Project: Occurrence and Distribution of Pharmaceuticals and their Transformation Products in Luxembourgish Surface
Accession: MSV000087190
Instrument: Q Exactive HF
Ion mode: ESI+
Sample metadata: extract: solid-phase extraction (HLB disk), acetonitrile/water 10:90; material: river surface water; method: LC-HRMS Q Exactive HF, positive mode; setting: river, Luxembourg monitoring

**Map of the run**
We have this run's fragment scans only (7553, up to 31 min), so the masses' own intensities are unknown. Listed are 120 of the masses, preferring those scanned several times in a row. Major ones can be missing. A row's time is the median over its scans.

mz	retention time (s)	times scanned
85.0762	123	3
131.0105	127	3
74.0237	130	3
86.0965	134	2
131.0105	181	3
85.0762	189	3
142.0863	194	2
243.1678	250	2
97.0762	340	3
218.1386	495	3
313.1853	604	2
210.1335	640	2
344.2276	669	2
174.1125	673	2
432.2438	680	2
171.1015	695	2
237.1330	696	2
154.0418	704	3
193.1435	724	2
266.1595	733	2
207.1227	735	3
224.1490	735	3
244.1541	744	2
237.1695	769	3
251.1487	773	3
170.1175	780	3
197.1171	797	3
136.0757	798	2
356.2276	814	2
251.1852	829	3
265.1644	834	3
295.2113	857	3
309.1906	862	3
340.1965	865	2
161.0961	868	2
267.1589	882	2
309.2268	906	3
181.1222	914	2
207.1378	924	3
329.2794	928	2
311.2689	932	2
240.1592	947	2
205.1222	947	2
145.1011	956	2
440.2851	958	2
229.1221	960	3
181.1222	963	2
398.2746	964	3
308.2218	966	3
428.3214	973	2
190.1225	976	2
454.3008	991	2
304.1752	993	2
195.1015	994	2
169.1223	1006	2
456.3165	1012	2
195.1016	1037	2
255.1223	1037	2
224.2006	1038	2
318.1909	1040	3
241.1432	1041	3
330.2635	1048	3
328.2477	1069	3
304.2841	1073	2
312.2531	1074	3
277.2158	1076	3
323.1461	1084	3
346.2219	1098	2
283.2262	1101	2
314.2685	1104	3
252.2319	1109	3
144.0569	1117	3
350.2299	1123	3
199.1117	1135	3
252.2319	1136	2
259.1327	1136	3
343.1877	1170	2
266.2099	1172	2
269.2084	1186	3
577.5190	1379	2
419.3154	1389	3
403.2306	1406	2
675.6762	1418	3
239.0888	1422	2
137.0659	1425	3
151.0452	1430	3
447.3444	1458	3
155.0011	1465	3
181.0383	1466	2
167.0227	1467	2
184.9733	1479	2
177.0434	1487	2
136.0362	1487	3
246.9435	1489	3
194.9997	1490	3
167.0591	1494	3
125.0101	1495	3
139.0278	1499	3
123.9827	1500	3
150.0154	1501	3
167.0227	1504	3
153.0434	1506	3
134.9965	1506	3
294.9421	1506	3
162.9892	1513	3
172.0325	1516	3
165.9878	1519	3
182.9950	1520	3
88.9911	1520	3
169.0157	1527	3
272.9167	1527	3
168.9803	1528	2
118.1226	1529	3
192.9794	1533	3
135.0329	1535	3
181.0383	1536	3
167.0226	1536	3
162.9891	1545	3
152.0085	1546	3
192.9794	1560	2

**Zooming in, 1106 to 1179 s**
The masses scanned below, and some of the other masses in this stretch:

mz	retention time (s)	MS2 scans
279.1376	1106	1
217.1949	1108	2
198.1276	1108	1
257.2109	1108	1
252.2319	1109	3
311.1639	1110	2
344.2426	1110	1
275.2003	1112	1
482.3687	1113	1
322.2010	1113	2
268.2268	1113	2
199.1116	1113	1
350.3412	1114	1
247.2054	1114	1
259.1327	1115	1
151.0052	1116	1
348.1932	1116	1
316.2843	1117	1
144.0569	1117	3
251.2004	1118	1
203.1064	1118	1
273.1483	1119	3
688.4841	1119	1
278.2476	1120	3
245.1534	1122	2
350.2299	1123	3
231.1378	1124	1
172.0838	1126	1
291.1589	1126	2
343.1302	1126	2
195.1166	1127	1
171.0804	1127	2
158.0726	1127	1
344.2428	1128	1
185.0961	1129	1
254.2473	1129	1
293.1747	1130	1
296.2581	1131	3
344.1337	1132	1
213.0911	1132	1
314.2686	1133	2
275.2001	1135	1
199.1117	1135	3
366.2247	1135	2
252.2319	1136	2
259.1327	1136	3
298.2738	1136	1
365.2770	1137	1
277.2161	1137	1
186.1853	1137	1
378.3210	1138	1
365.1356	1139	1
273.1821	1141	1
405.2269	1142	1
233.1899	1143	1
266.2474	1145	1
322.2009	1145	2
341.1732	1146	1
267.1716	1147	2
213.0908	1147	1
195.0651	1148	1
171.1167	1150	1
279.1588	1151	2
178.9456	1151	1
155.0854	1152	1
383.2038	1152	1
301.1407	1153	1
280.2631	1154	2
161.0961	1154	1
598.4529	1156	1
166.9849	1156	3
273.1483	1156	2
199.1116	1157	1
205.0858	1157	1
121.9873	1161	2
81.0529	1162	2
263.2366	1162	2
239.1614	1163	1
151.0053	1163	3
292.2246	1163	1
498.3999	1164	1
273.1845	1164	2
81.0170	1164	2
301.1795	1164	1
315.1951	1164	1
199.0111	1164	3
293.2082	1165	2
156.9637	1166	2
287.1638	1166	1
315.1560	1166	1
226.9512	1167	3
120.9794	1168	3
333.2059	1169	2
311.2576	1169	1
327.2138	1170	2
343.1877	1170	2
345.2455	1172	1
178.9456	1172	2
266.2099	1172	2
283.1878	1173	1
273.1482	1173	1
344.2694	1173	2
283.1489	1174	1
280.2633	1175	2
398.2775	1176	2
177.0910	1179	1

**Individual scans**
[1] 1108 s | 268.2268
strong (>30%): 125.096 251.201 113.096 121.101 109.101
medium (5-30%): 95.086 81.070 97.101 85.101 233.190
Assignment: Composition C16H30NO2+; not identified further. Confidence 0.99.
Annotated peaks: 251.201 C16H27O2+ (NH3 lost); 233.190 C16H25O+ (H2O + NH3 lost); 125.096 C8H13O+; 121.101 C9H13+; 113.096 C7H13O+; 109.101 C8H13+; 97.101 C7H13+; 95.086 C7H11+; 85.101 C6H13+; 81.070 C6H9+

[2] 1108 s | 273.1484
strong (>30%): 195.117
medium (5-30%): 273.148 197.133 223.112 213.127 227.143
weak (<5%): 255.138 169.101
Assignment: Composition C17H21O3+; not identified further. Confidence 1.00.
Annotated peaks: 273.148 C17H21O3+ precursor; 255.138 C17H19O2+ (H2O lost); 227.143 C16H19O+ (CH2O2 lost); 223.112 C16H15O+; 213.127 C15H17O+ (C2H4O2 lost); 197.133 C15H17+ (C2H4O3 lost); 195.117 C15H15+ (C2H6O3 lost)

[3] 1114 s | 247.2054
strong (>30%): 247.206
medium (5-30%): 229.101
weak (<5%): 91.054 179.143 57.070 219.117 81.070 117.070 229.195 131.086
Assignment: Composition C17H27O+; not identified further.

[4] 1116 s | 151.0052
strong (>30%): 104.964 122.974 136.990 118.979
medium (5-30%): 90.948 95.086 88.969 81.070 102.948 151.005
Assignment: Reads as inorganic or metal-containing ion. Confidence 0.80.

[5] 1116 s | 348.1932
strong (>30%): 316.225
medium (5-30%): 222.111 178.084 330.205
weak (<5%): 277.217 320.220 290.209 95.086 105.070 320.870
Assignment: Tentative composition C18H31KNO3+. This ion alone may not settle the call.

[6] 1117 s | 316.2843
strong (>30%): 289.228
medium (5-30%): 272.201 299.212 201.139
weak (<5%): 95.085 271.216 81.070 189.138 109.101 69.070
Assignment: Tentative composition C18H38NO3+. This spectrum alone may not be enough to confirm it.

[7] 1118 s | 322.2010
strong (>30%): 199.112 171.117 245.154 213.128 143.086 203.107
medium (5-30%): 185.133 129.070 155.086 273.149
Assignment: C18H28NO4+; most likely C18H24O4 as [M+NH4]+. No structure assigned. Confidence 0.93.
Annotated peaks: 273.149 C17H21O3+; 245.154 C16H21O2+ (C2H7NO2 lost); 213.128 C15H17O+; 203.107 C13H15O2+; 185.133 C14H17+; 171.117 C13H15+; 155.086 C12H11+; 143.086 C11H11+; 129.070 C10H9+

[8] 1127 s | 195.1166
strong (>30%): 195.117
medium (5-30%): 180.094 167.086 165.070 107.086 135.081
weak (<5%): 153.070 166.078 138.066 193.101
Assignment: Composition C15H15+; not identified further. Confidence 0.95.
Annotated peaks: 195.117 C15H15+ precursor; 180.094 C14H12+•; 167.086 C13H11+ (C2H4 lost); 166.078 C13H10+•; 165.070 C13H9+ (C2H6 lost); 153.070 C12H9+ (C3H6 lost); 107.086 C8H11+ (C7H4 lost)

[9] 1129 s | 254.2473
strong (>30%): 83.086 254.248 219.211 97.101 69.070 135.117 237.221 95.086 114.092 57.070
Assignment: C16H32NO+; most likely C16H31NO as [M+H]+. No structure assigned. Confidence 0.75.
Annotated peaks: 254.248 C16H32NO+ precursor; 237.221 C16H29O+ (NH3 lost); 219.211 C16H27+ (H2O + NH3 lost); 135.117 C10H15+; 114.092 C6H12NO+; 97.101 C7H13+; 95.086 C7H11+; 83.086 C6H11+; 69.070 C5H9+; 57.070 C4H9+

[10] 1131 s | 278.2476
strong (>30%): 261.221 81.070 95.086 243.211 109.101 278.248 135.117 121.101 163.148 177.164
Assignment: Composition C18H32NO+; not identified further. Confidence 0.96.
Annotated peaks: 278.248 C18H32NO+ precursor; 261.221 C18H29O+ (NH3 lost); 243.211 C18H27+ (H2O + NH3 lost); 177.164 C13H21+; 163.148 C12H19+; 135.117 C10H15+; 121.101 C9H13+; 109.101 C8H13+; 95.086 C7H11+; 81.070 C6H9+

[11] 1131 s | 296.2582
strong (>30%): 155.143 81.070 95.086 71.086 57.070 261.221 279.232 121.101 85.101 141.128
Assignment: Composition C18H34NO2+; not identified further. Confidence 1.00.
Annotated peaks: 279.232 C18H31O2+ (NH3 lost); 261.221 C18H29O+ (H2O + NH3 lost); 155.143 C10H19O+; 141.128 C9H17O+; 121.101 C9H13+; 95.086 C7H11+; 85.101 C6H13+; 81.070 C6H9+; 71.086 C5H11+; 57.070 C4H9+

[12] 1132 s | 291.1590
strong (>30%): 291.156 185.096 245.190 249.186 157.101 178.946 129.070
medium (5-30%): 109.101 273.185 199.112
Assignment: Composition C17H23O4+; not identified further. Confidence 0.99.
Annotated peaks: 199.112 C14H15O+ (C3H8O3 lost); 185.096 C13H13O+; 157.101 C12H13+; 129.070 C10H9+; 109.101 C8H13+

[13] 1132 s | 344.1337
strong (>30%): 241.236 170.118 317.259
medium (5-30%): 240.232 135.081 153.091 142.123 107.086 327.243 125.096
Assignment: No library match. No formula scored well. Fragments with one fitting formula: 142.123 C8H16NO+, 125.096 C8H13O+, 107.086 C8H11+.

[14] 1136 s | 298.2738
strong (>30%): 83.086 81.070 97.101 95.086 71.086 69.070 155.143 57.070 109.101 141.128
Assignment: Composition C18H36NO2+; not identified further. Confidence 1.00.
Annotated peaks: 155.143 C10H19O+; 141.128 C9H17O+; 109.101 C8H13+; 97.101 C7H13+; 95.086 C7H11+; 83.086 C6H11+; 81.070 C6H9+; 71.086 C5H11+; 69.070 C5H9+; 57.070 C4H9+

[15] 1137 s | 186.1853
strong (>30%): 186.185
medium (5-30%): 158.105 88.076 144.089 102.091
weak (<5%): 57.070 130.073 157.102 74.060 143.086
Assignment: C11H24NO+; most likely C11H23NO as [M+H]+. No structure assigned.

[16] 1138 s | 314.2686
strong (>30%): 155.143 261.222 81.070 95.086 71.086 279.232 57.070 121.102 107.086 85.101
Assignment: Composition C18H36NO3+; not identified further. Confidence 1.00.
Annotated peaks: 279.232 C18H31O2+ (H2O + NH3 lost); 261.222 C18H29O+ (2 H2O + NH3 lost); 155.143 C10H19O+; 121.102 C9H13+; 107.086 C8H11+; 95.086 C7H11+; 85.101 C6H13+; 81.070 C6H9+; 71.086 C5H11+; 57.070 C4H9+

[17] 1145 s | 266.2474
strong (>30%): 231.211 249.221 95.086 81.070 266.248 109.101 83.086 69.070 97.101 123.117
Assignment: Composition C17H32NO+; not identified further. Confidence 0.99.
Annotated peaks: 266.248 C17H32NO+ precursor; 249.221 C17H29O+ (NH3 lost); 231.211 C17H27+ (H2O + NH3 lost); 123.117 C9H15+; 109.101 C8H13+; 97.101 C7H13+; 95.086 C7H11+; 83.086 C6H11+; 81.070 C6H9+; 69.070 C5H9+

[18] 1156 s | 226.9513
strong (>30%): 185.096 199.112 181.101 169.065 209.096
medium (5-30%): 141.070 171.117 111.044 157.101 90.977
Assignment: Reads as salt cluster ion. This scan alone may not settle the call. Confidence 0.95.

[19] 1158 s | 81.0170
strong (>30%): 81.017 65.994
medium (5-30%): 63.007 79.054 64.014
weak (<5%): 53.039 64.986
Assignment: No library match. No formula scored well. Mass differences fit H2O to 63.007.

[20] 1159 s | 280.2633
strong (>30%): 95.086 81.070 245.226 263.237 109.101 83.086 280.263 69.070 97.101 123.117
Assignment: Composition C18H34NO+; not identified further. Confidence 1.00.
Annotated peaks: 280.263 C18H34NO+ precursor; 263.237 C18H31O+ (NH3 lost); 245.226 C18H29+ (H2O + NH3 lost); 123.117 C9H15+; 109.101 C8H13+; 97.101 C7H13+; 95.086 C7H11+; 83.086 C6H11+; 81.070 C6H9+; 69.070 C5H9+

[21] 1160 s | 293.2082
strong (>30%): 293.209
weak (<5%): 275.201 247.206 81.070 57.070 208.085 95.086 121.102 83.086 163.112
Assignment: Tentative composition C16H30NaO3+. This ion alone may not settle the call. Confidence 0.75.
Annotated peaks: 293.209 C16H30NaO3+ precursor; 121.102 C9H13+; 95.086 C7H11+; 83.086 C6H11+; 81.070 C6H9+; 57.070 C4H9+

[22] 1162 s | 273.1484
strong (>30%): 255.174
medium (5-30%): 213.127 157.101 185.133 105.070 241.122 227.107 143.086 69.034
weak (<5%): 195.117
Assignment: Tentative composition C17H21O3+.

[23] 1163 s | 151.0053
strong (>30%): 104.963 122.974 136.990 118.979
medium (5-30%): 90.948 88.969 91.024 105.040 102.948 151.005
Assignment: Probably not a sample metabolite as such: iron adduct ion, FeC3H11O3+. Confidence 0.97.

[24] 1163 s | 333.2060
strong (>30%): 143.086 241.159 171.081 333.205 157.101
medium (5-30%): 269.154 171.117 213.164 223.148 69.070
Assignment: Composition C20H29O4+; not identified further. Confidence 0.98.
Annotated peaks: 333.205 C20H29O4+ precursor; 269.154 C18H21O2+; 241.159 C17H21O+ (C3H8O3 lost); 223.148 C17H19+; 213.164 C16H21+; 171.117 C13H15+; 171.081 C12H11O+; 157.101 C12H13+; 143.086 C11H11+; 69.070 C5H9+

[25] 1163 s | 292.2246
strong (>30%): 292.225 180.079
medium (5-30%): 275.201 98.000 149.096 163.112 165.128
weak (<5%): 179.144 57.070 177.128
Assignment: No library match. No formula scored well. Fragments with one fitting formula: 57.070 C4H9+.

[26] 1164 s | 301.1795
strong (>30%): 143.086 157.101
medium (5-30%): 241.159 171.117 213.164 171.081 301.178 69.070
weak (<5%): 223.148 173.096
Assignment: Composition C19H25O3+; not identified further. Confidence 0.99.
Annotated peaks: 301.178 C19H25O3+ precursor; 241.159 C17H21O+ (C2H4O2 lost); 223.148 C17H19+ (C2H6O3 lost); 213.164 C16H21+ (C3H4O3 lost); 173.096 C12H13O+; 171.117 C13H15+; 171.081 C12H11O+; 157.101 C12H13+; 143.086 C11H11+; 69.070 C5H9+

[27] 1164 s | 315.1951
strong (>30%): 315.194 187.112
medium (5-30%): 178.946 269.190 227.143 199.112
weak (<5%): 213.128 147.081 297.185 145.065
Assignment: Level 2: 1,4a-dimethyl-9-oxo-7-propan-2-yl-3,4,10,10a-tetrahydro-2H-phenanthrene-1-carboxylic acid | C20H26O3 | [M+H]+ | CC(C)c1ccc2c(c1)C(=O)CC1C(C)(C(=O)O)CCCC21C.
Annotated peaks: 315.194 C20H27O3+ precursor; 269.190 C19H25O+ (CH2O2 lost); 227.143 C16H19O+ (C4H8O2 lost); 213.128 C15H17O+; 199.112 C14H15O+; 187.112 C13H15O+; 147.081 C10H11O+; 145.065 C10H9O+

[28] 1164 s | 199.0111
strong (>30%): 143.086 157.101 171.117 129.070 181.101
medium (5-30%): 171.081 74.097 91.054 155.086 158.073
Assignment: Probably not a sample metabolite as such: nickel adduct ion, NiC4H13O5+. This scan alone may not settle the call. Confidence 0.72.

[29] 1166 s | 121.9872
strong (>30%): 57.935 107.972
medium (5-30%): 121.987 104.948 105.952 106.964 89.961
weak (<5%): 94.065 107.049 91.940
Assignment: Reads as inorganic or metal-containing ion. Confidence 0.80.

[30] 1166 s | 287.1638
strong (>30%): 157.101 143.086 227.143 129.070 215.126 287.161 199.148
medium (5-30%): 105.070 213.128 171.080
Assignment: Composition C18H23O3+; not identified further. Confidence 0.99.
Annotated peaks: 227.143 C16H19O+ (C2H4O2 lost); 213.128 C15H17O+ (C3H6O2 lost); 199.148 C15H19+ (C3H4O3 lost); 171.080 C12H11O+; 157.101 C12H13+; 143.086 C11H11+; 129.070 C10H9+; 105.070 C8H9+

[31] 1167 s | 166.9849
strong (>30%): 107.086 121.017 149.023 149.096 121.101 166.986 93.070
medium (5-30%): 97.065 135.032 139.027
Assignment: Reads as inorganic or metal-containing ion. This scan alone may not settle the call. Confidence 0.78.

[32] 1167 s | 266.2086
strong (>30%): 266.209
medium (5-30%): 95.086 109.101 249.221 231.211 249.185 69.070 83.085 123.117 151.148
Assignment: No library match. No formula scored well. Fragments with one fitting formula: 83.085 C6H11+, 69.070 C5H9+.

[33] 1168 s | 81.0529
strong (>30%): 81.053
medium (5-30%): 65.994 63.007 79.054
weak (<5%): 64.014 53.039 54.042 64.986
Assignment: Tentative composition C5H6N+. The selected precursor is its M+1 isotope peak.

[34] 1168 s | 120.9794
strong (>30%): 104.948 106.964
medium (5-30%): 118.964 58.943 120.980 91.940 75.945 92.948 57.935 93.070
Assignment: Reads as inorganic or metal-containing ion. Confidence 0.80.

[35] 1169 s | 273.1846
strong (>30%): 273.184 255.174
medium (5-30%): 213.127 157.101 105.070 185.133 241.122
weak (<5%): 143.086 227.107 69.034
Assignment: Composition C18H25O2+; not identified further. Confidence 1.00.
Annotated peaks: 273.184 C18H25O2+ precursor; 255.174 C18H23O+ (H2O lost); 213.127 C15H17O+ (C3H8O lost); 185.133 C14H17+ (C4H8O2 lost); 157.101 C12H13+; 143.086 C11H11+; 105.070 C8H9+; 69.034 C4H5O+

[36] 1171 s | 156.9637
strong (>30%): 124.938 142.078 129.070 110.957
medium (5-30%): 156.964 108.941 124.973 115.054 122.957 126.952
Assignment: Reads as inorganic or metal-containing ion. Confidence 0.80.

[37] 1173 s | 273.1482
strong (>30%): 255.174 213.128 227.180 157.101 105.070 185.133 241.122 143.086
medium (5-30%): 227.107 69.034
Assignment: Composition C17H21O3+; not identified further. Confidence 0.99.
Annotated peaks: 241.122 C16H17O2+ (CH4O lost); 227.107 C15H15O2+ (C2H6O lost); 213.128 C15H17O+ (C2H4O2 lost); 185.133 C14H17+ (C3H4O3 lost); 157.101 C12H13+; 143.086 C11H11+; 105.070 C8H9+; 69.034 C4H5O+

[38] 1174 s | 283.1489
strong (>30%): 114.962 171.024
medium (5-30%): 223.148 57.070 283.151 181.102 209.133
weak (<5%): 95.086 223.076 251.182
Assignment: C12H28O3PS+; most likely C12H27O3PS as [M+H]+. No structure assigned. Confidence 0.94.
Annotated peaks: 283.151 C12H28O3PS+ precursor; 171.024 C4H12O3PS+; 114.962 H4O3PS+; 95.086 C7H11+; 57.070 C4H9+
Structure candidates for C12H27O3PS [M+H]+, most likely first: CCCCOP(=S)(OCCCC)OCCCC: 12%; 1-[butoxy(butylsulfanyl)phosphoryl]oxybutane, CCCCOP(=O)(OCCCC)SCCCC: 10%; CC(C)COP(=O)(OCC(C)C)SCC(C)C: 5%; none of these: 73%

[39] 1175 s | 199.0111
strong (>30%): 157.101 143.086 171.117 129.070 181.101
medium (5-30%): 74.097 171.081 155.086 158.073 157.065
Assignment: Probably not a sample metabolite as such: nickel adduct ion, NiC4H13O5+. This scan alone may not settle the call. Confidence 0.72.

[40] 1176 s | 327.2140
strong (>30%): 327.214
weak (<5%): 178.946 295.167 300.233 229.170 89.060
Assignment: Tentative composition C16H32NaO5+. This ion alone may not settle the call.

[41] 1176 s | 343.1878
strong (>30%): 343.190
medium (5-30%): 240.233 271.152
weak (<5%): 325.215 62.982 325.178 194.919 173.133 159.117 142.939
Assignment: Tentative composition C19H28NaO4+. This ion alone may not settle the call.

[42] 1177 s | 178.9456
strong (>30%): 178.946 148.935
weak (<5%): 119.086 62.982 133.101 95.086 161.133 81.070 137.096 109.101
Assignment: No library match. No formula scored well. Mass differences fit CH2O to 148.935.

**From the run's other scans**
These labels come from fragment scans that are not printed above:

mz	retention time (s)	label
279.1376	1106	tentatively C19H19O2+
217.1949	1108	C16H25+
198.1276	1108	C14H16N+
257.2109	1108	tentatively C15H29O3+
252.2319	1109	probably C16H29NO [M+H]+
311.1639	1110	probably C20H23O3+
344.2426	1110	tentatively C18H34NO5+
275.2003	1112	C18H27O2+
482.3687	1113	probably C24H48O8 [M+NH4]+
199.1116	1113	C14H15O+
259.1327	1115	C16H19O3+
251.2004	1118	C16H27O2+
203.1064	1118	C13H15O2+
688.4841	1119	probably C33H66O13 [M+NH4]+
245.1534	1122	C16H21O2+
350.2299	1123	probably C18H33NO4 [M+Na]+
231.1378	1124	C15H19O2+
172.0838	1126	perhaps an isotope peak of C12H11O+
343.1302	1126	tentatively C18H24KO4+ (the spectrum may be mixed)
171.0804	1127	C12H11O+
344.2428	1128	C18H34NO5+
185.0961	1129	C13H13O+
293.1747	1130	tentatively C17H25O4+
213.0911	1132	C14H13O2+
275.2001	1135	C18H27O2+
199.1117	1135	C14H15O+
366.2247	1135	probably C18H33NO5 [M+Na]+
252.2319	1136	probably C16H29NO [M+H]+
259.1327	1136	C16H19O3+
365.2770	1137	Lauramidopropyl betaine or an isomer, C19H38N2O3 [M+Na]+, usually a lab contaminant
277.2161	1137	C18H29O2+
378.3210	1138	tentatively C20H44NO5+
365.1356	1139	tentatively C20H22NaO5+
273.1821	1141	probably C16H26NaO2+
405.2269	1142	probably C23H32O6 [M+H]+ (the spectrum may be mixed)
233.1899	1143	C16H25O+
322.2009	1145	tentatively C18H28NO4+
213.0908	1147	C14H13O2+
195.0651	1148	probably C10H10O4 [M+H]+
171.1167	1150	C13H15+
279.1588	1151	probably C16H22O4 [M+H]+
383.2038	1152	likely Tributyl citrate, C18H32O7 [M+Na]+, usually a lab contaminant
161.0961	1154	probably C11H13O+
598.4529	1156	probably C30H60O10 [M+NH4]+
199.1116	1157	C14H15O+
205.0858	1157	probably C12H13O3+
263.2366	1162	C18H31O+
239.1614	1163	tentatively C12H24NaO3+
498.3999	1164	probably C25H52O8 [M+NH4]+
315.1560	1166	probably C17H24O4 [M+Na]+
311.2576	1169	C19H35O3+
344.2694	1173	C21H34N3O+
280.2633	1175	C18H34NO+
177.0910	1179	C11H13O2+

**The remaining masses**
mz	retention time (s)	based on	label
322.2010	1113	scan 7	probably C18H24O4 [M+NH4]+
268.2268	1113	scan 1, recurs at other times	C16H30NO2+ (perhaps background, or a peak's tail)
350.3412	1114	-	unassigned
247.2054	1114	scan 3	probably C17H27O+
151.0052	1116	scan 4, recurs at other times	probably an inorganic or metal-containing ion (perhaps background, or a peak's tail)
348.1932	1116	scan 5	tentatively C18H31KNO3+
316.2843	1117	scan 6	tentatively C18H38NO3+
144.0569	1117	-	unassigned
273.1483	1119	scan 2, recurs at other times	C17H21O3+ (perhaps background, or a peak's tail)
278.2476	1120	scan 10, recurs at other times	C18H32NO+ (perhaps background, or a peak's tail)
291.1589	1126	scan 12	C17H23O4+
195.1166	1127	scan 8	C15H15+
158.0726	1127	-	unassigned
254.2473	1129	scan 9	probably C16H31NO [M+H]+
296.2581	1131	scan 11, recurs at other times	C18H34NO2+ (perhaps background, or a peak's tail)
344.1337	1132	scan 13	unassigned
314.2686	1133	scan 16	C18H36NO3+
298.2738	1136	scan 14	C18H36NO2+
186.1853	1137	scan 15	probably C11H23NO [M+H]+
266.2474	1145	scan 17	C17H32NO+
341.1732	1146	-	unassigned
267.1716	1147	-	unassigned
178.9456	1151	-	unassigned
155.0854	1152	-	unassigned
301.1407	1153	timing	probably [M+Na]+ of the molecule that gives 279.1588 (C16H22O4)
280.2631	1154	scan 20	C18H34NO+
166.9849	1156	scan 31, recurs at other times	probably an inorganic or metal-containing ion (perhaps background, or a peak's tail)
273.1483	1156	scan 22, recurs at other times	tentatively C17H21O3+ (perhaps background, or a peak's tail)
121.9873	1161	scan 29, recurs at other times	probably an inorganic or metal-containing ion (perhaps background, or a peak's tail)
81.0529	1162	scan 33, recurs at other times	perhaps an isotope peak of C5H6N+ (perhaps background, or a peak's tail)
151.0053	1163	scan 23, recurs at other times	probably an iron adduct ion (perhaps background, or a peak's tail)
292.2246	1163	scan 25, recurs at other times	unassigned (perhaps background, or a peak's tail)
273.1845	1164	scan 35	C18H25O2+
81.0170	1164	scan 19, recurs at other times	unassigned (perhaps background, or a peak's tail)
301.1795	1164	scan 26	C19H25O3+
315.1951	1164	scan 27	putatively 1,4a-dimethyl-9-oxo-7-propan-2-yl-3,4,10,10a-tetrahydro-2H-phenanthrene-1-carboxylic acid, C20H26O3 [M+H]+
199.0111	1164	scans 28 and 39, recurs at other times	probably a nickel adduct ion (perhaps background, or a peak's tail)
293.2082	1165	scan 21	tentatively C16H30NaO3+
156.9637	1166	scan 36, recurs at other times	probably an inorganic or metal-containing ion (perhaps background, or a peak's tail)
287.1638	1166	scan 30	C18H23O3+
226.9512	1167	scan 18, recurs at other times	probably a salt cluster ion (perhaps background, or a peak's tail)
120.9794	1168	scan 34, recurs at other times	probably an inorganic or metal-containing ion (perhaps background, or a peak's tail)
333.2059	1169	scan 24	C20H29O4+
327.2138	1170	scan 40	tentatively C16H32NaO5+
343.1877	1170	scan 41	tentatively C19H28NaO4+
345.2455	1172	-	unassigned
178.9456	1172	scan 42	unassigned
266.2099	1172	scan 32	unassigned
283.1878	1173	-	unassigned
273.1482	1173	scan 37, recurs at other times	C17H21O3+ (perhaps background, or a peak's tail)
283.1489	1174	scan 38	probably C12H27O3PS [M+H]+
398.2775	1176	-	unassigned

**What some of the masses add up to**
- At 1151 s, 2 masses probably come from one molecule, C16H22O4: 279.1588 [M+H]+ and 301.1407 [M+Na]+.